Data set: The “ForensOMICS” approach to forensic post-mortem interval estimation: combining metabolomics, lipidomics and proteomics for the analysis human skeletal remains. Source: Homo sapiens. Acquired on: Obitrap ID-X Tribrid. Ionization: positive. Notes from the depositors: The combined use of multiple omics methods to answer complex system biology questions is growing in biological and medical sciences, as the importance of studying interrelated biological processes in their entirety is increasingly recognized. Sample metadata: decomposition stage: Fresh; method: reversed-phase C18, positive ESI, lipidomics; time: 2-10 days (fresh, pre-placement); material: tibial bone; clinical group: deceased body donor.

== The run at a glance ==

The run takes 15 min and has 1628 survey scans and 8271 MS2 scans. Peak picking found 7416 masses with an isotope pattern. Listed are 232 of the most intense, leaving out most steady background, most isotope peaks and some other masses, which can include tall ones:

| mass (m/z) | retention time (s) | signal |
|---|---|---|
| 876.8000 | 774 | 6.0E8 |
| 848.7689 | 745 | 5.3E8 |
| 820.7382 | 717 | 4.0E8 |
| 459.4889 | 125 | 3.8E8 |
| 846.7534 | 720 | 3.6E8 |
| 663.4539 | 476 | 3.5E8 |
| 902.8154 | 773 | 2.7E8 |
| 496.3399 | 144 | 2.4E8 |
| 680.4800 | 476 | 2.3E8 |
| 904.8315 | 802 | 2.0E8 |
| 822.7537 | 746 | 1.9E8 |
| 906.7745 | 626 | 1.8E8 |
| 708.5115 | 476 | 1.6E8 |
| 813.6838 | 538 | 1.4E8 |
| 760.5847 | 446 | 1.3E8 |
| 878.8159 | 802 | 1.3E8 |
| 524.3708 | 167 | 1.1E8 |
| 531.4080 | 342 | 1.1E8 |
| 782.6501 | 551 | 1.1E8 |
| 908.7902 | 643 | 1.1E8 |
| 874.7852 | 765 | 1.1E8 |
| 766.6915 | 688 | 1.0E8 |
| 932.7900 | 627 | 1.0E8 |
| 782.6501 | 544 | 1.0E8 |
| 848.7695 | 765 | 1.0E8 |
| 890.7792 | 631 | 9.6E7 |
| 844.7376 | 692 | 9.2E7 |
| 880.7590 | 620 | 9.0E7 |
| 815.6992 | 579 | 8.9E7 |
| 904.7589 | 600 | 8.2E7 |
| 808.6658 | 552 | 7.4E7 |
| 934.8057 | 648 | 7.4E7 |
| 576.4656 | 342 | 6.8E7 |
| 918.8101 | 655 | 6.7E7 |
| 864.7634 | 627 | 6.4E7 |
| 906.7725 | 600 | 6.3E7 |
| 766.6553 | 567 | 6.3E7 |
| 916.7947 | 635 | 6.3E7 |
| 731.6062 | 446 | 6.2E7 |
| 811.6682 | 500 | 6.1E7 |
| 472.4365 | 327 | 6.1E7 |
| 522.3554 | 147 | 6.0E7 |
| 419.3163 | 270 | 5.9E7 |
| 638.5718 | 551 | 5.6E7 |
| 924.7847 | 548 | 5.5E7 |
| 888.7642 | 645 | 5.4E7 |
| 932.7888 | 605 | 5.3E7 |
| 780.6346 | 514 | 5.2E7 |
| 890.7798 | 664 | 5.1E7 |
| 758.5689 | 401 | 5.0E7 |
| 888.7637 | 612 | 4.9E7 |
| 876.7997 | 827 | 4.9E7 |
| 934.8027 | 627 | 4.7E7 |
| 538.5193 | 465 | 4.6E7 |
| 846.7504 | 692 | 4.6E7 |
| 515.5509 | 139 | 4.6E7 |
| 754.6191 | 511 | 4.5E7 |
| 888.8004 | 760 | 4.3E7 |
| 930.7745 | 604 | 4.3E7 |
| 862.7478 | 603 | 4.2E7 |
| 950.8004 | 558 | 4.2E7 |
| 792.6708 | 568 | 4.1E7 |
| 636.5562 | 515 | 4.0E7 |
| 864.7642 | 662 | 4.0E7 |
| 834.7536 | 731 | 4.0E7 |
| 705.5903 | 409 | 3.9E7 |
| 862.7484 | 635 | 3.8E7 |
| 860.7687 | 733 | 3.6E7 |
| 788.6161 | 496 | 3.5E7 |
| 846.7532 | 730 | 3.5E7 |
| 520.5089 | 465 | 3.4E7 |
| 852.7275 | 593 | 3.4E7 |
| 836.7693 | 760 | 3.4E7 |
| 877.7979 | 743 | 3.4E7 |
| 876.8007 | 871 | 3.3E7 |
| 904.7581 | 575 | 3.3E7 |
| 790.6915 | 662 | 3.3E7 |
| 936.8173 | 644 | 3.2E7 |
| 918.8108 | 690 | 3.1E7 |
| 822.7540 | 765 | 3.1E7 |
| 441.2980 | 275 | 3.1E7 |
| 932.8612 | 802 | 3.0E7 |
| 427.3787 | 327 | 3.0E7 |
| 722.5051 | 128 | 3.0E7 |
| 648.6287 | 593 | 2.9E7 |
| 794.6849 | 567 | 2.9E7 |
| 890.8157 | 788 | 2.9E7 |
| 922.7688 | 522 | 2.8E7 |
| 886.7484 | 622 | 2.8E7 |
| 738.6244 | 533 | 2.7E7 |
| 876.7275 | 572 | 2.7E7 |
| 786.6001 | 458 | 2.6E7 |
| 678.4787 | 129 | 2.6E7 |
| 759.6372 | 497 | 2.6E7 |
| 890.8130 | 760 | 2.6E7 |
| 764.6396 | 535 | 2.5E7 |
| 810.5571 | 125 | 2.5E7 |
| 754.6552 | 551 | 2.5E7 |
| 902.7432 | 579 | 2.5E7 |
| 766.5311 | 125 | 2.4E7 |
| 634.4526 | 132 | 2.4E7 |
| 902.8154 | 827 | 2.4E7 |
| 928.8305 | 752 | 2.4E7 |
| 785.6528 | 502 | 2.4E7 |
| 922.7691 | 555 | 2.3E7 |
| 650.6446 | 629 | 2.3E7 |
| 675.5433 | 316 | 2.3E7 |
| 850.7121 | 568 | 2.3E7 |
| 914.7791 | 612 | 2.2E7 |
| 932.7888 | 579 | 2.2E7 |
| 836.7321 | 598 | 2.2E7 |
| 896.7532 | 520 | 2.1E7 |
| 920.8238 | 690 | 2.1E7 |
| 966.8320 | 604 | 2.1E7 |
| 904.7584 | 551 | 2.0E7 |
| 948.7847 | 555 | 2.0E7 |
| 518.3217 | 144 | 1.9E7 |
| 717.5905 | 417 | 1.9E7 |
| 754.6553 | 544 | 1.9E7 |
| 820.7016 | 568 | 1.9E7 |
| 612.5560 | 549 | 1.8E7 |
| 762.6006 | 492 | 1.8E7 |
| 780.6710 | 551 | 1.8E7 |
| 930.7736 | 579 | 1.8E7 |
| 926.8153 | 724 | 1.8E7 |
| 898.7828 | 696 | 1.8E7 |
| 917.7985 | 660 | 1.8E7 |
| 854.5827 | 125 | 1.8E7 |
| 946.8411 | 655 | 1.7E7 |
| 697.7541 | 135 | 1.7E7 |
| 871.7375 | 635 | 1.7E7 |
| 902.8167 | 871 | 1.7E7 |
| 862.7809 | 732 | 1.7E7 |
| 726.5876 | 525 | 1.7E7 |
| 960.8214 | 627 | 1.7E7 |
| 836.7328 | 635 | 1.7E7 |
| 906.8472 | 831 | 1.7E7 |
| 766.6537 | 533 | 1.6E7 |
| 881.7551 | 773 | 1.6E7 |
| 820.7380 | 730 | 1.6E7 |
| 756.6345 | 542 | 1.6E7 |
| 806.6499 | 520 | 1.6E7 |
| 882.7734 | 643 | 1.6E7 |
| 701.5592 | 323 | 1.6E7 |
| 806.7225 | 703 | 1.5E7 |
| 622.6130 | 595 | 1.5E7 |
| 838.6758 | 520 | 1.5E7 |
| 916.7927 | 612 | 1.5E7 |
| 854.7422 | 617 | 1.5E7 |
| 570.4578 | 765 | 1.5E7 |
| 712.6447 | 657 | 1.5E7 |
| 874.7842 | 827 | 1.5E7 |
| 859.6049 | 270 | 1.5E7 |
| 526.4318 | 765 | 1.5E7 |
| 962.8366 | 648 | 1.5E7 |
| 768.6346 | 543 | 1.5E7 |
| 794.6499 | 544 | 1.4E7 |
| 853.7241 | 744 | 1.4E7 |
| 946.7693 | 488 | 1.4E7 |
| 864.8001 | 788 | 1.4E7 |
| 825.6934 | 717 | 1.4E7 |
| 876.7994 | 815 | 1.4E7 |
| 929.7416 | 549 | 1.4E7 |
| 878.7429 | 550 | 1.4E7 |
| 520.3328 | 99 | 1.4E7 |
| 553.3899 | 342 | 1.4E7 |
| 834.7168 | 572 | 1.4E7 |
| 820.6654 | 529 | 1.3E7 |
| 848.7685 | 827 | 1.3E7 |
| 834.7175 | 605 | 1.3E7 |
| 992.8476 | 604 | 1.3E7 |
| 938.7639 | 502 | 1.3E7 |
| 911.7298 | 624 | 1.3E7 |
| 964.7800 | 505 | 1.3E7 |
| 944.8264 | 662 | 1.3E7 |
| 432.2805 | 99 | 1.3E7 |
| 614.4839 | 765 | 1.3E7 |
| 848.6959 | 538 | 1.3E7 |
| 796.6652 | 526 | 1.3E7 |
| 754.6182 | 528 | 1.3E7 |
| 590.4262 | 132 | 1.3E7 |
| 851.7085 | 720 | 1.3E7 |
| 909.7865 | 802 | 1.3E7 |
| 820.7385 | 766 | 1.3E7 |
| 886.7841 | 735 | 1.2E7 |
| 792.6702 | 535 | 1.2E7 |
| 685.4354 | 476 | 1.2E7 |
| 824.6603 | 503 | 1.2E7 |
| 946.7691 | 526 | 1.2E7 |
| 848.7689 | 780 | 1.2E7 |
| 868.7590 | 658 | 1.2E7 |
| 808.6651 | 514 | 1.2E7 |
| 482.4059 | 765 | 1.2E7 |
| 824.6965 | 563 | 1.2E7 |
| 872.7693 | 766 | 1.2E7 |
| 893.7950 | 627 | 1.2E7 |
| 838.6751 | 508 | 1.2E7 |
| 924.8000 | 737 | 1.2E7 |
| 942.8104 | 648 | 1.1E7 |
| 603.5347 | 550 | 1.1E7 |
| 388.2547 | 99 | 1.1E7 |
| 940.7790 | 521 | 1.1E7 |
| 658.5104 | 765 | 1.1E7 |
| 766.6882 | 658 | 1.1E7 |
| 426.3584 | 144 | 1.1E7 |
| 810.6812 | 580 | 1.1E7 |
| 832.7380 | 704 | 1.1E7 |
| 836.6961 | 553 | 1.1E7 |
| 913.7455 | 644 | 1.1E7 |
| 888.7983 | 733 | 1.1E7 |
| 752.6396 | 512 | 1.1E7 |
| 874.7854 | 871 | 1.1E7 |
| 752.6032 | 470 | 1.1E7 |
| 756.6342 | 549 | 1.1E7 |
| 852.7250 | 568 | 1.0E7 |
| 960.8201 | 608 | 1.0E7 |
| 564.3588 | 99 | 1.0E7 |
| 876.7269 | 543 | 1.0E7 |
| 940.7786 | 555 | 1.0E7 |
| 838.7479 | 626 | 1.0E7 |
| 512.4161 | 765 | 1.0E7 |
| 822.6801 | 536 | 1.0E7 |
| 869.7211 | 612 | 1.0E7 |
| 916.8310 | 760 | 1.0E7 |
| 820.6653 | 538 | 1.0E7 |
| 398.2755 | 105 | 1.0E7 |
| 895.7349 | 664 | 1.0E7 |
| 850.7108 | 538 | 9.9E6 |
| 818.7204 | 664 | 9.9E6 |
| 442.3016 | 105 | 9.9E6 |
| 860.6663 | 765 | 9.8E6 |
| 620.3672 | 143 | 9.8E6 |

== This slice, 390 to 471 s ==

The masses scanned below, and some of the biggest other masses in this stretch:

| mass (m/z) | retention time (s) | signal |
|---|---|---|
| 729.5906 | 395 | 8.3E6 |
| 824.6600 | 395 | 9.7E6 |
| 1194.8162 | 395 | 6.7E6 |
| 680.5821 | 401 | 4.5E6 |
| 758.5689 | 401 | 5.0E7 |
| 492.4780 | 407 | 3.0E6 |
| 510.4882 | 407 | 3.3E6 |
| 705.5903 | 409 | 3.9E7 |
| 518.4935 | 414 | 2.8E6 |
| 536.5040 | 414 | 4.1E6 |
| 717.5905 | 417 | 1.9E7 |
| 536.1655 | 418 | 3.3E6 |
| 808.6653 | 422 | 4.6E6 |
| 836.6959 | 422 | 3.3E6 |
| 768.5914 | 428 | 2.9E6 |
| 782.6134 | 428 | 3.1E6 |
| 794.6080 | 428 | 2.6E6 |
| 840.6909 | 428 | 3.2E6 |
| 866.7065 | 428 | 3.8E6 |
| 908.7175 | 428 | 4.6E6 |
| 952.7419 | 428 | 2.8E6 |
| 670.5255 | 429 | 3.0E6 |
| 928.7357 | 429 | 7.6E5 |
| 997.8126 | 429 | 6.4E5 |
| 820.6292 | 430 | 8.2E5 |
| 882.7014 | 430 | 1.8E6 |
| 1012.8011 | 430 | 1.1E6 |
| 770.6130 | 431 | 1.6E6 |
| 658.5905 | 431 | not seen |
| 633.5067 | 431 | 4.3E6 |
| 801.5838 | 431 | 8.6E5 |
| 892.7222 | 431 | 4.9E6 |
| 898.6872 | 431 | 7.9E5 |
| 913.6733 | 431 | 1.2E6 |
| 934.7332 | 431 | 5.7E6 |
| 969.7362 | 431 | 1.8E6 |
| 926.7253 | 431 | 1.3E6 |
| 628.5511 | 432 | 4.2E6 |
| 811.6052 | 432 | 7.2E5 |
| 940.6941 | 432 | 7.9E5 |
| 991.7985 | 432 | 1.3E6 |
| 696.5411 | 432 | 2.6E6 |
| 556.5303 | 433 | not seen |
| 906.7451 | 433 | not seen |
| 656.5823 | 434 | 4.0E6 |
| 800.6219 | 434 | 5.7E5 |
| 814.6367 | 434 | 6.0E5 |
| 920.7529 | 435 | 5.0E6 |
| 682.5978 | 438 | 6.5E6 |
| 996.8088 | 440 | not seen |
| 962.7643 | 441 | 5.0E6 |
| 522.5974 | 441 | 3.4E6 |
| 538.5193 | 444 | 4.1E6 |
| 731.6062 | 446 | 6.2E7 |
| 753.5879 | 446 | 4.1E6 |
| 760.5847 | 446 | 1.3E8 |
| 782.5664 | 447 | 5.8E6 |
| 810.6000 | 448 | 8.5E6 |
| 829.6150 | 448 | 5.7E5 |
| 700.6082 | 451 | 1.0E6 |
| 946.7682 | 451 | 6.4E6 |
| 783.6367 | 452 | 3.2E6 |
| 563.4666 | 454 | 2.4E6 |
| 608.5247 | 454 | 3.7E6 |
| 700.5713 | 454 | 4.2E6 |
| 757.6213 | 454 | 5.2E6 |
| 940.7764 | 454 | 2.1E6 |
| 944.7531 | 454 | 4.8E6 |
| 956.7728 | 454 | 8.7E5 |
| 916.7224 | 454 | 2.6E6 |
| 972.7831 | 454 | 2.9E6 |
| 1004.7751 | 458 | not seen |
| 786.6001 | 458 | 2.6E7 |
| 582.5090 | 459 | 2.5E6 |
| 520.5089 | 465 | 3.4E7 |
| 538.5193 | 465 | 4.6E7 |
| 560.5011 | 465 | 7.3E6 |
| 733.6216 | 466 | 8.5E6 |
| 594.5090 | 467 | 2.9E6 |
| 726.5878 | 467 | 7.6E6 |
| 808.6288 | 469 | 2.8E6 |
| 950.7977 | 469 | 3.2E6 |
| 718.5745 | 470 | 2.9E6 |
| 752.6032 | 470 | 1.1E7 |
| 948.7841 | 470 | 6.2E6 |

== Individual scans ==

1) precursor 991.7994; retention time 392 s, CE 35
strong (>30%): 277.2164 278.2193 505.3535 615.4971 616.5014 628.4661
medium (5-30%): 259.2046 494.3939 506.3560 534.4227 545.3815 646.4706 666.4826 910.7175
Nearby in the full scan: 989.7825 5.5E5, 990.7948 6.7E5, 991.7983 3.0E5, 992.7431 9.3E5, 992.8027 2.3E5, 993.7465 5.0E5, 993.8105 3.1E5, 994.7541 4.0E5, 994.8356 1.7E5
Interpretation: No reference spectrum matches. No confident formula.

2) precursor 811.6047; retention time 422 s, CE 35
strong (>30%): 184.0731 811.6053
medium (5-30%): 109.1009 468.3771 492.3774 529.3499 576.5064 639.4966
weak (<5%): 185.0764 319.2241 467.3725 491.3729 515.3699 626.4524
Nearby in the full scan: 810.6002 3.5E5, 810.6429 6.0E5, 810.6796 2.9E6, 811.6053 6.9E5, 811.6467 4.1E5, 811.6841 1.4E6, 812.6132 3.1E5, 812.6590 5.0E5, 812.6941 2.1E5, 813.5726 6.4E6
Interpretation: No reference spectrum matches. No confident formula. Fragments with one fitting formula: 109.1009 C8H13+. The spectrum may be mixed.

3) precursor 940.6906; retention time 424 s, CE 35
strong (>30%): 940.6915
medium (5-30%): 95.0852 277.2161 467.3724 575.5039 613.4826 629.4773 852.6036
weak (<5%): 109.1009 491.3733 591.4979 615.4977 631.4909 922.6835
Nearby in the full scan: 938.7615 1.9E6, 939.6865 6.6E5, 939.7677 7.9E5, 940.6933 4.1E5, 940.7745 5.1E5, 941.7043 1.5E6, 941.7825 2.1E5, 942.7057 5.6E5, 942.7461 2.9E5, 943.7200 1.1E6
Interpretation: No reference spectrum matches. No confident formula. Fragments with one fitting formula: 109.1009 C8H13+, 95.0852 C7H11+. The spectrum may be mixed.

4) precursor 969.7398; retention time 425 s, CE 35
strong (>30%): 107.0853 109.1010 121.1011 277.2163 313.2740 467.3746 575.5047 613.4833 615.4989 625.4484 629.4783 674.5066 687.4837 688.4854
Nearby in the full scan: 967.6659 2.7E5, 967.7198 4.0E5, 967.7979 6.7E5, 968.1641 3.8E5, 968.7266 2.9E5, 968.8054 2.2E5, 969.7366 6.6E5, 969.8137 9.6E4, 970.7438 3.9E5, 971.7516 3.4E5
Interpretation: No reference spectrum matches. No confident formula. Fragments with one fitting formula: 121.1011 C9H13+, 109.1010 C8H13+, 107.0853 C8H11+.

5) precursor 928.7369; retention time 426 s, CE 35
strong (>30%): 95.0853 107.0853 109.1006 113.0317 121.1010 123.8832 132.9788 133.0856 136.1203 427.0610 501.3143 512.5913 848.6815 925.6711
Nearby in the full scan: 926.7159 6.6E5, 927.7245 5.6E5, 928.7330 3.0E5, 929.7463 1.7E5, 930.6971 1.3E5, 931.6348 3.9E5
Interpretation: Best ion formula, uncertain: C60H98NO6+. This scan alone may not settle the call.

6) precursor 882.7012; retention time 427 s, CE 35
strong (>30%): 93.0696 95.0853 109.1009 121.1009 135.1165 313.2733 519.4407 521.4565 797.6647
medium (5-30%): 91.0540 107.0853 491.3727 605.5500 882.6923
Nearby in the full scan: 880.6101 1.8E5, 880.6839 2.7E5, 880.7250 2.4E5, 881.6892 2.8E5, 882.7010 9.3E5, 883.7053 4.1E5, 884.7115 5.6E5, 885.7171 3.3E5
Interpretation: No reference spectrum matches. No confident formula. Fragments with one fitting formula: 135.1165 C10H15+, 121.1009 C9H13+, 109.1009 C8H13+, 107.0853 C8H11+, 95.0853 C7H11+, 93.0696 C7H9+, 91.0540 C7H7+. Often a marker: 91.0540 (benzyl or tropylium); isomers are possible.

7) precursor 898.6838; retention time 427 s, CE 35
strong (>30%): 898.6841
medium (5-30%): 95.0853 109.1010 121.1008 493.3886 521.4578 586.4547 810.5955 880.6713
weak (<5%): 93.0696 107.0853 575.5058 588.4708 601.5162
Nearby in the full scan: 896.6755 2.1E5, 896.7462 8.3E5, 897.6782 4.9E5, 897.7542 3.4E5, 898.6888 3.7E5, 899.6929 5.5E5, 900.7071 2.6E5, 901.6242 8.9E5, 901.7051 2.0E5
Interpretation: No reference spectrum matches. No confident formula. Neutral losses: H2O to 880.6713. Fragments with one fitting formula: 121.1008 C9H13+, 109.1010 C8H13+, 107.0853 C8H11+, 95.0853 C7H11+, 93.0696 C7H9+.

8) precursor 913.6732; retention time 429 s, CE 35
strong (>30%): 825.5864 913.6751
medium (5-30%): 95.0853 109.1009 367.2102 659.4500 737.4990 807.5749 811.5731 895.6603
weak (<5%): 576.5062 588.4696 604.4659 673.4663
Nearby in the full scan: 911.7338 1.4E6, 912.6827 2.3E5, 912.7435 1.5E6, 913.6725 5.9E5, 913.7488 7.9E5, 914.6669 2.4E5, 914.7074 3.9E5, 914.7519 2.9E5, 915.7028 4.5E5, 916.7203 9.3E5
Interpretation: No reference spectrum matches. No confident formula. Fragments with one fitting formula: 109.1009 C8H13+, 95.0853 C7H11+. The spectrum may be mixed.

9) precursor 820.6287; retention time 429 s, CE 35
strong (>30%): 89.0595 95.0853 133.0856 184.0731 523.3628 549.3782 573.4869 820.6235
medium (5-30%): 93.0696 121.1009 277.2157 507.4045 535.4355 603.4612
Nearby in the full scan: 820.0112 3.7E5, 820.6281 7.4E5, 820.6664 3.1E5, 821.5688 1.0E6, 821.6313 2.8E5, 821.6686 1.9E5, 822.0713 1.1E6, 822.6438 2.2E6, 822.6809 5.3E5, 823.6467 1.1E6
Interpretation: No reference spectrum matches. No confident formula. Fragments with one fitting formula: 121.1009 C9H13+, 95.0853 C7H11+, 93.0696 C7H9+, 89.0595 C4H9O2+. Often a marker: 89.0595 (polyethylene glycol unit); isomers are possible.

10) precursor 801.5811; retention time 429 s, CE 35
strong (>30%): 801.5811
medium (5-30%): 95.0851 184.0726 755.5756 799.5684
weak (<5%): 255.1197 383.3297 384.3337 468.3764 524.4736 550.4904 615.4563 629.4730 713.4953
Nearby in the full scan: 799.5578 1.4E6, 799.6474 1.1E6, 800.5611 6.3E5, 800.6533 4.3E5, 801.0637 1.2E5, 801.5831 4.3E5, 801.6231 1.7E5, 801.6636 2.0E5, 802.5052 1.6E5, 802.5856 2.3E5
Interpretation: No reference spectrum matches. No confident formula. Fragments with one fitting formula: 95.0851 C7H11+. The spectrum may be mixed.

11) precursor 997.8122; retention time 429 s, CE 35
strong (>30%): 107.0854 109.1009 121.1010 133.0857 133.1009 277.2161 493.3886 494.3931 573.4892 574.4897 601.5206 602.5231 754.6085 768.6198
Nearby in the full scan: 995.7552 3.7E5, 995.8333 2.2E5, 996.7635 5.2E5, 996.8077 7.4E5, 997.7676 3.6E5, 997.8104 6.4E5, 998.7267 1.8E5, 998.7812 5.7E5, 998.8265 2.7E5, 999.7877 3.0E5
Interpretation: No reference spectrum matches. No confident formula. Fragments with one fitting formula: 121.1010 C9H13+, 109.1009 C8H13+, 107.0854 C8H11+.

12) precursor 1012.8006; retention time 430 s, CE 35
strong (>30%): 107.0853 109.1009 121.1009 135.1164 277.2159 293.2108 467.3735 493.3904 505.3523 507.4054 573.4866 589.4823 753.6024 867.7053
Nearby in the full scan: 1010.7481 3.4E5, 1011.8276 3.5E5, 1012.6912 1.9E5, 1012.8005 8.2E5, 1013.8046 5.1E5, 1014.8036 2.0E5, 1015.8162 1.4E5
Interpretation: Best ion formula, uncertain: C58H110NO12+. This scan alone may not settle the call.
Assigned peaks:
  107.0853: C8H11+
  109.1009: C8H13+
  121.1009: C9H13+
  135.1164: C10H15+
  277.2159: C18H29O2+
  293.2108: C18H29O3+
  467.3735: C28H51O5+
  493.3904: C33H51NO2+•
  505.3523: C30H49O6+
  573.4866: C37H65O4+
  589.4823: C37H65O5+
  867.7053: C55H95O7+

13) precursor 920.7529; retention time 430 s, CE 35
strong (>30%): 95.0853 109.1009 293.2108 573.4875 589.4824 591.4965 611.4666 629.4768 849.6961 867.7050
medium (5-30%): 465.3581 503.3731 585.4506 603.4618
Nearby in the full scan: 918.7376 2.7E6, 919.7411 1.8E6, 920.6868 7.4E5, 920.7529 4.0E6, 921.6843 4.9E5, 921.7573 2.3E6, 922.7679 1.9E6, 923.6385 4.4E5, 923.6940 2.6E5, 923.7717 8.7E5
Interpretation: Best ion formula, uncertain: C55H102NO9+.
Assigned peaks:
  95.0853: C7H11+
  109.1009: C8H13+
  293.2108: C18H29O3+
  465.3581: C28H49O5+
  503.3731: C31H51O5+
  573.4875: C37H65O4+
  589.4824: C37H65O5+
  591.4965: C37H67O5+
  603.4618: C37H63O6+
  849.6961: C55H93O6+
  867.7050: C55H95O7+ loss of 2 H2O + NH3

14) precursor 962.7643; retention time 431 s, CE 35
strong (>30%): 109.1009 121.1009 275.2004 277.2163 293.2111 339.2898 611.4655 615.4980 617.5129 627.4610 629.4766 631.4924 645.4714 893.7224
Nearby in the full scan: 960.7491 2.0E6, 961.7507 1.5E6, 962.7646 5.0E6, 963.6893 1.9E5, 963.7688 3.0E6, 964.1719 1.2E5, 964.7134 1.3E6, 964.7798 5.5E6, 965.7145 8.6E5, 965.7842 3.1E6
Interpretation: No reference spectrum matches. No confident formula. Fragments with one fitting formula: 121.1009 C9H13+, 109.1009 C8H13+.

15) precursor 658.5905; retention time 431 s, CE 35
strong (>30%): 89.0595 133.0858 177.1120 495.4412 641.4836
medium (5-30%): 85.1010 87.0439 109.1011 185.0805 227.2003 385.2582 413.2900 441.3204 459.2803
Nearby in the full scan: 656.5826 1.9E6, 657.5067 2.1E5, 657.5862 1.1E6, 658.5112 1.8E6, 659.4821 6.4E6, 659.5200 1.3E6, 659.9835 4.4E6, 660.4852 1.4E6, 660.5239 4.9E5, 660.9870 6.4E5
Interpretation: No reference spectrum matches. No confident formula. Fragments with one fitting formula: 109.1011 C8H13+, 89.0595 C4H9O2+, 87.0439 C4H7O2+, 85.1010 C6H13+. Often a marker: 89.0595 (polyethylene glycol unit); isomers are possible.

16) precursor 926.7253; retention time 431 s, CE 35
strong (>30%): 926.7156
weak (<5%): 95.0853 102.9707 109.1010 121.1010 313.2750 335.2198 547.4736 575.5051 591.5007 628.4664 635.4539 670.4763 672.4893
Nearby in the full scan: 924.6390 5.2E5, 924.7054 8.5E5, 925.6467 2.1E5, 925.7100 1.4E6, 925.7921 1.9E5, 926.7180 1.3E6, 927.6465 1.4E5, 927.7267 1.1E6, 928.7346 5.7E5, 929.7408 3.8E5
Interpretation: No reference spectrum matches. No confident formula. Fragments with one fitting formula: 121.1010 C9H13+, 109.1010 C8H13+, 95.0853 C7H11+.

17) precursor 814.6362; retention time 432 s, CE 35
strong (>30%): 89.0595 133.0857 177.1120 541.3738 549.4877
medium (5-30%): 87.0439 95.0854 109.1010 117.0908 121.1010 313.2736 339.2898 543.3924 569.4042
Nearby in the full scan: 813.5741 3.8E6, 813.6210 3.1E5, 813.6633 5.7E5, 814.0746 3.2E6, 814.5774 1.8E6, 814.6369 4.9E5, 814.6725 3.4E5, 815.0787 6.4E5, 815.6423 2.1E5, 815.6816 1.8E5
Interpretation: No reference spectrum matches. No confident formula. Fragments with one fitting formula: 121.1010 C9H13+, 117.0908 C6H13O2+, 109.1010 C8H13+, 95.0854 C7H11+, 89.0595 C4H9O2+, 87.0439 C4H7O2+. Often a marker: 89.0595 (polyethylene glycol unit); isomers are possible. The spectrum may be mixed.

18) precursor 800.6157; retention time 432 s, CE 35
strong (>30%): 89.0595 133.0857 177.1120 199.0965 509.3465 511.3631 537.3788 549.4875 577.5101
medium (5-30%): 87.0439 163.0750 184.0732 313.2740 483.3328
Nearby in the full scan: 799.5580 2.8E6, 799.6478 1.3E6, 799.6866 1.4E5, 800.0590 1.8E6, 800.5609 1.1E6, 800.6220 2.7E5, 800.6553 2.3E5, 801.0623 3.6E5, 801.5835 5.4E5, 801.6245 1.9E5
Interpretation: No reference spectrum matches. No confident formula. Fragments with one fitting formula: 89.0595 C4H9O2+, 87.0439 C4H7O2+. Often a marker: 89.0595 (polyethylene glycol unit); isomers are possible. The spectrum may be mixed.

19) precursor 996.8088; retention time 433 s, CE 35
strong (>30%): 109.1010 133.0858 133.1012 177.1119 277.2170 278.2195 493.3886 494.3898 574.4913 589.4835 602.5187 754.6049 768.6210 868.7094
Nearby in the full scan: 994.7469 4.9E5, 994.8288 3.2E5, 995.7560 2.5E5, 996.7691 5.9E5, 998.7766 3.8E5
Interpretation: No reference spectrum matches. No confident formula. Fragments with one fitting formula: 109.1010 C8H13+.

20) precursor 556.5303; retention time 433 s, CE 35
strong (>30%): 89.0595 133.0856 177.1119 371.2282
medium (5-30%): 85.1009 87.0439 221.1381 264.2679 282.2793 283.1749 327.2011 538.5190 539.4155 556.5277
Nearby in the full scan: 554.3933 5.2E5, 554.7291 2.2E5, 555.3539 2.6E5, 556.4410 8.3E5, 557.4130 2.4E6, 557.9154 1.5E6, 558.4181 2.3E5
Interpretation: Best ion formula, uncertain: C34H70NO4+.
Assigned peaks:
  85.1009: C6H13+
  87.0439: C4H7O2+
  264.2679: C18H34N+
  282.2793: C18H36NO+
  538.5190: C34H68NO3+ loss of H2O
  556.5277: C34H70NO4+ (precursor)

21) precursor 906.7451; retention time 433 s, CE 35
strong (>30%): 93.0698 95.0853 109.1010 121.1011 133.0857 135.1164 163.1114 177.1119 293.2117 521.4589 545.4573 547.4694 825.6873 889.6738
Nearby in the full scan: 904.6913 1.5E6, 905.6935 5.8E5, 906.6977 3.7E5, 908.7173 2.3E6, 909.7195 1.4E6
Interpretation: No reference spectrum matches. No confident formula. Fragments with one fitting formula: 163.1114 C11H15O+, 135.1164 C10H15+, 121.1011 C9H13+, 109.1010 C8H13+, 95.0853 C7H11+, 93.0698 C7H9+.

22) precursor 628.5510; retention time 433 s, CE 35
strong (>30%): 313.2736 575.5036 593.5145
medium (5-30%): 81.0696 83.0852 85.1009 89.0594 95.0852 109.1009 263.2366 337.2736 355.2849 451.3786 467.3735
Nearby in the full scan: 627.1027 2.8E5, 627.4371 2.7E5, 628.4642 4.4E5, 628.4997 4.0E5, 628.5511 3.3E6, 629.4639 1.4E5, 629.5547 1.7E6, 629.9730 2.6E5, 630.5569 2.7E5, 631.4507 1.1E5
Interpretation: Ion C37H74NO6+, likely [M+NH4]+ of C37H70O6; structure open.
Assigned peaks:
  81.0696: C6H9+
  83.0852: C6H11+
  85.1009: C6H13+
  95.0852: C7H11+
  109.1009: C8H13+
  263.2366: C18H31O+
  313.2736: C19H37O3+
  337.2736: C21H37O3+
  355.2849: C21H39O4+
  575.5036: C37H67O4+ loss of 2 H2O + NH3
  593.5145: C37H69O5+ loss of H2O + NH3

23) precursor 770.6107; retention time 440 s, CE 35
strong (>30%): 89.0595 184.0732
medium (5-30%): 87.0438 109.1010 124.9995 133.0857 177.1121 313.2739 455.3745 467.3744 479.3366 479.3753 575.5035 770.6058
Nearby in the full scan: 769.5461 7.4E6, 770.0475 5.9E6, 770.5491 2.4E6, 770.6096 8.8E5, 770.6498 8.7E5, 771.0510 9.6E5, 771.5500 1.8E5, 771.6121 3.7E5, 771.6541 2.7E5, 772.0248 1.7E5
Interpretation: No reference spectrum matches. No confident formula. Fragments with one fitting formula: 109.1010 C8H13+, 89.0595 C4H9O2+, 87.0438 C4H7O2+. Often a marker: 89.0595 (polyethylene glycol unit); isomers are possible. The spectrum may be mixed.

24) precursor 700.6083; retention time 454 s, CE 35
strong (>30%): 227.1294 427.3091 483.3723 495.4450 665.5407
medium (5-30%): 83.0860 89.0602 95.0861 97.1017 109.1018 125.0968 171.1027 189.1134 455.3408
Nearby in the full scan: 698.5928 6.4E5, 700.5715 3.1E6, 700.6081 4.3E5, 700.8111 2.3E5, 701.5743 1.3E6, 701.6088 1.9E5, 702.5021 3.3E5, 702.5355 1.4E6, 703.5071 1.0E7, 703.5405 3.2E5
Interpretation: Best ion formula, uncertain: C41H82NO7+. The spectrum may be mixed.

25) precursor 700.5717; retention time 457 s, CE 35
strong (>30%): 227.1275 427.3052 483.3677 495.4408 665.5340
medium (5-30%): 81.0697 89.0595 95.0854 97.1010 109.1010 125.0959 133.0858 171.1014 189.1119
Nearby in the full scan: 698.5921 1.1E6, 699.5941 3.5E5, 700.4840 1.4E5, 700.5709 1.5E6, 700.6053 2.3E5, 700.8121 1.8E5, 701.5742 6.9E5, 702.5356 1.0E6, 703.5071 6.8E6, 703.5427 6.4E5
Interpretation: Best ion formula, uncertain: C40H78NO8+.
Assigned peaks:
  81.0697: C6H9+
  95.0854: C7H11+
  97.1010: C7H13+
  109.1010: C8H13+
  125.0959: C8H13O+
  171.1014: C9H15O3+
  189.1119: C9H17O4+
  227.1275: C12H19O4+
  427.3052: C24H43O6+
  483.3677: C28H51O6+
  495.4408: C31H59O4+
  665.5340: C40H73O7+ loss of H2O + NH3

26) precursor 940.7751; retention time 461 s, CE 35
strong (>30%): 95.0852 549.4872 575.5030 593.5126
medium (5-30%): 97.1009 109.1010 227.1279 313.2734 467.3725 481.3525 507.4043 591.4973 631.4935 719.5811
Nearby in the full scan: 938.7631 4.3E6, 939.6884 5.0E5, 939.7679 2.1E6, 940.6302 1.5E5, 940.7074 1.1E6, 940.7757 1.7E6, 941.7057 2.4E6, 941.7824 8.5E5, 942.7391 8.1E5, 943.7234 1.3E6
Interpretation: Best ion formula, uncertain: C57H107KNO6+. Another ion of the same compound would help confirm this.
Assigned peaks:
  95.0852: C7H11+
  97.1009: C7H13+
  109.1010: C8H13+
  227.1279: C12H19O4+
  313.2734: C19H37O3+
  467.3725: C28H51O5+
  481.3525: C28H49O6+
  507.4043: C31H55O5+
  549.4872: C35H65O4+
  575.5030: C37H67O4+
  591.4973: C37H67O5+
  593.5126: C37H69O5+
  631.4935: C39H67O6+

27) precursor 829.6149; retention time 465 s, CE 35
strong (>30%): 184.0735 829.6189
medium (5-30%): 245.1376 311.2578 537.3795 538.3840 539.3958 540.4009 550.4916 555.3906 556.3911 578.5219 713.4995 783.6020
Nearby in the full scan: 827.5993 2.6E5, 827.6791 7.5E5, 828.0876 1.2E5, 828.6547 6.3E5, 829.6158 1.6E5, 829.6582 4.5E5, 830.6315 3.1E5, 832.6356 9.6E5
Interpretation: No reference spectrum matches. No confident formula. The spectrum may be mixed.

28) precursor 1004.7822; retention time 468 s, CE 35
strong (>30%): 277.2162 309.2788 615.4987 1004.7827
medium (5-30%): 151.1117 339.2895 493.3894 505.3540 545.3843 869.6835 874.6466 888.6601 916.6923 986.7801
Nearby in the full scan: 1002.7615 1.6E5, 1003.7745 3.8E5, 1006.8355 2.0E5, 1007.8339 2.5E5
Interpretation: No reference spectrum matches. No confident formula. Fragments with one fitting formula: 151.1117 C10H15O+.

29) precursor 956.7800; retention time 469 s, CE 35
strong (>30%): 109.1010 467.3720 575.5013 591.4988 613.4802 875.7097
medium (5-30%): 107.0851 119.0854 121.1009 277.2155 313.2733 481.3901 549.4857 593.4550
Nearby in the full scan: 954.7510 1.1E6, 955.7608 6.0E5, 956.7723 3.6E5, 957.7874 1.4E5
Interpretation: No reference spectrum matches. No confident formula. Fragments with one fitting formula: 121.1009 C9H13+, 119.0854 C9H11+, 109.1010 C8H13+, 107.0851 C8H11+.

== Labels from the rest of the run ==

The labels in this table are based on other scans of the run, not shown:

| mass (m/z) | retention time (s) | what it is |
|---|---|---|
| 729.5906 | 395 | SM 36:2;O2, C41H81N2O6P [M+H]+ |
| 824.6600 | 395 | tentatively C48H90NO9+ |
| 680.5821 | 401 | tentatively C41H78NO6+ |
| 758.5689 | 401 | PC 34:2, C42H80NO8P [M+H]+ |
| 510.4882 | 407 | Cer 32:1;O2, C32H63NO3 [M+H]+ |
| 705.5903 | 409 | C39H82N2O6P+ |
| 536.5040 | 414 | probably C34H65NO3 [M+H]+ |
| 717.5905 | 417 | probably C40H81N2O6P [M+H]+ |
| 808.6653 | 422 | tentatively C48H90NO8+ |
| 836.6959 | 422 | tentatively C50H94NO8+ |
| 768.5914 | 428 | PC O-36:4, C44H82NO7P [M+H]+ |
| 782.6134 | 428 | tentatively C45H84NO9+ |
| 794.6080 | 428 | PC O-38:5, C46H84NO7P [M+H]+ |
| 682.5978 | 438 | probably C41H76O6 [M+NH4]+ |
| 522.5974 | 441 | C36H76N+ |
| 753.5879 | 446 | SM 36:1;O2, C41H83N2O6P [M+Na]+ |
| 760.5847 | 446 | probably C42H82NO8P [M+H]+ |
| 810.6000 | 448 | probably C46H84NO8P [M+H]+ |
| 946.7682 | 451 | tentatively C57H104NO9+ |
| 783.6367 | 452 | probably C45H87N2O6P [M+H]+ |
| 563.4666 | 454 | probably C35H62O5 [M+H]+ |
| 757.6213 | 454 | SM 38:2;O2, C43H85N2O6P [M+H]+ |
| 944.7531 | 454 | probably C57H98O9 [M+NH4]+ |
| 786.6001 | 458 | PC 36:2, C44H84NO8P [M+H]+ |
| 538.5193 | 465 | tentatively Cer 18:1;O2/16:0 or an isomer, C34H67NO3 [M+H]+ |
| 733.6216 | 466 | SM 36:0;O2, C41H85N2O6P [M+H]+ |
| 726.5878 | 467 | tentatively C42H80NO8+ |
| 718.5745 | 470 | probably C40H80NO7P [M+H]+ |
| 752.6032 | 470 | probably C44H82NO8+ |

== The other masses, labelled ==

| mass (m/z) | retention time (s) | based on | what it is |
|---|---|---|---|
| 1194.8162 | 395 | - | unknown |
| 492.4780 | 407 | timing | probably [M+H-H2O]+ of the molecule that gives 510.4882 (Cer 32:1;O2) |
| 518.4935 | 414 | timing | probably [M+H-H2O]+ of the molecule that gives 536.5040 (C34H65NO3) |
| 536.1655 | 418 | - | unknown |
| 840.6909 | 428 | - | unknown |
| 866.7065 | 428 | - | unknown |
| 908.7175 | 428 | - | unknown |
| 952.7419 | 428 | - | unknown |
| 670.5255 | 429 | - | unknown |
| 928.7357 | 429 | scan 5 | tentatively C60H98NO6+ |
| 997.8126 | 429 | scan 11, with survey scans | probably an isotope peak of 996.8088 |
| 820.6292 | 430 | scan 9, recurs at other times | unknown (perhaps background, or a peak's tail) |
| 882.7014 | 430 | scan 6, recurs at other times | unknown (perhaps background, or a peak's tail) |
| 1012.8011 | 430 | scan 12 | tentatively C58H110NO12+ |
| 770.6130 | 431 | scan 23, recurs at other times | unknown (perhaps background, or a peak's tail) |
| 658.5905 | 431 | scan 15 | unknown |
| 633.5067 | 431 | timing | probably [M+Na]+ of the molecule that gives 628.5511 (C37H70O6) |
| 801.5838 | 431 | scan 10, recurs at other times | unknown (perhaps background, or a peak's tail) |
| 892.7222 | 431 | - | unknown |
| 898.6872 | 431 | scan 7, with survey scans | probably an isotope peak of 897.6779 |
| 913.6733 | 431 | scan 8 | unknown |
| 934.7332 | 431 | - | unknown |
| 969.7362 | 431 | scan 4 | unknown |
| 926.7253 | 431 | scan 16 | unknown |
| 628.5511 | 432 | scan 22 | probably C37H70O6 [M+NH4]+ |
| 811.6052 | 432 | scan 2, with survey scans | probably an isotope peak of 810.6008 |
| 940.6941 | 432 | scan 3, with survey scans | probably an isotope peak of 939.6881 |
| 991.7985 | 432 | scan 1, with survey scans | probably an isotope peak of 990.7947 |
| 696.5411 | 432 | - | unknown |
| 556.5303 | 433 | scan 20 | tentatively C34H70NO4+ (not in the survey scan, so doubtful) |
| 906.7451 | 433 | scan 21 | unknown |
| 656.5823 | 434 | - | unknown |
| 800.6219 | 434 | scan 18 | unknown |
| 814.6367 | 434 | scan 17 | unknown |
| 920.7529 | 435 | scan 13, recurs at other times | tentatively C55H102NO9+ (perhaps background, or a peak's tail) |
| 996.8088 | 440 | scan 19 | unknown |
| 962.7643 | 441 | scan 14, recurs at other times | unknown (perhaps background, or a peak's tail) |
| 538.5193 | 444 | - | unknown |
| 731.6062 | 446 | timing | probably [M+H]+ of the molecule that gives 753.5879 (SM 36:1;O2) |
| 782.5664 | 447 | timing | probably [M+Na]+ of the molecule that gives 760.5847 (C42H82NO8P) |
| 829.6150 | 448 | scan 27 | unknown |
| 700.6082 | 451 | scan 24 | tentatively C41H82NO7+ (the spectrum may be mixed) |
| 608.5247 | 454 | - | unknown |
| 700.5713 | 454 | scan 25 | tentatively C40H78NO8+ |
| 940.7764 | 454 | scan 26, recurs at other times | tentatively C57H107KNO6+ (perhaps background, or a peak's tail) |
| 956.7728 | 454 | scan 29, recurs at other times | unknown (perhaps background, or a peak's tail) |
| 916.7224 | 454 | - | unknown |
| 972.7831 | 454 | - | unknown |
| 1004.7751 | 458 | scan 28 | unknown |
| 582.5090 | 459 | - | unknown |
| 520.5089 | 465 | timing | probably [M+H-H2O]+ of the molecule that gives 538.5193 (tentatively Cer 18:1;O2/16:0 or an isomer) |
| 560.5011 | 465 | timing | probably [M+Na]+ of the molecule that gives 538.5193 (tentatively Cer 18:1;O2/16:0 or an isomer) |
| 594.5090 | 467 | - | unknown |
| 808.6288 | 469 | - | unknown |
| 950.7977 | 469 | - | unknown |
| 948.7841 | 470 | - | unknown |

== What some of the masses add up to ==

- At 407 s, 2 masses probably come from one molecule, Cer 32:1;O2 (C32H63NO3): 510.4882 [M+H]+ and 492.4780 [M+H-H2O]+.
- At 414 s, 2 masses probably come from one molecule, C34H65NO3: 536.5040 [M+H]+ and 518.4935 [M+H-H2O]+.
- At 432 s, 2 masses probably come from one molecule, C37H70O6: 628.5511 [M+NH4]+ and 633.5067 [M+Na]+.
- At 446 s, 2 masses probably come from one molecule, SM 36:1;O2 (C41H83N2O6P): 753.5879 [M+Na]+ and 731.6062 [M+H]+.
- At 446 s, 2 masses probably come from one molecule, C42H82NO8P: 760.5847 [M+H]+ and 782.5664 [M+Na]+.
- At 465 s, 3 masses probably come from one molecule, tentatively Cer 18:1;O2/16:0 or an isomer (C34H67NO3): 538.5193 [M+H]+, 560.5011 [M+Na]+ and 520.5089 [M+H-H2O]+.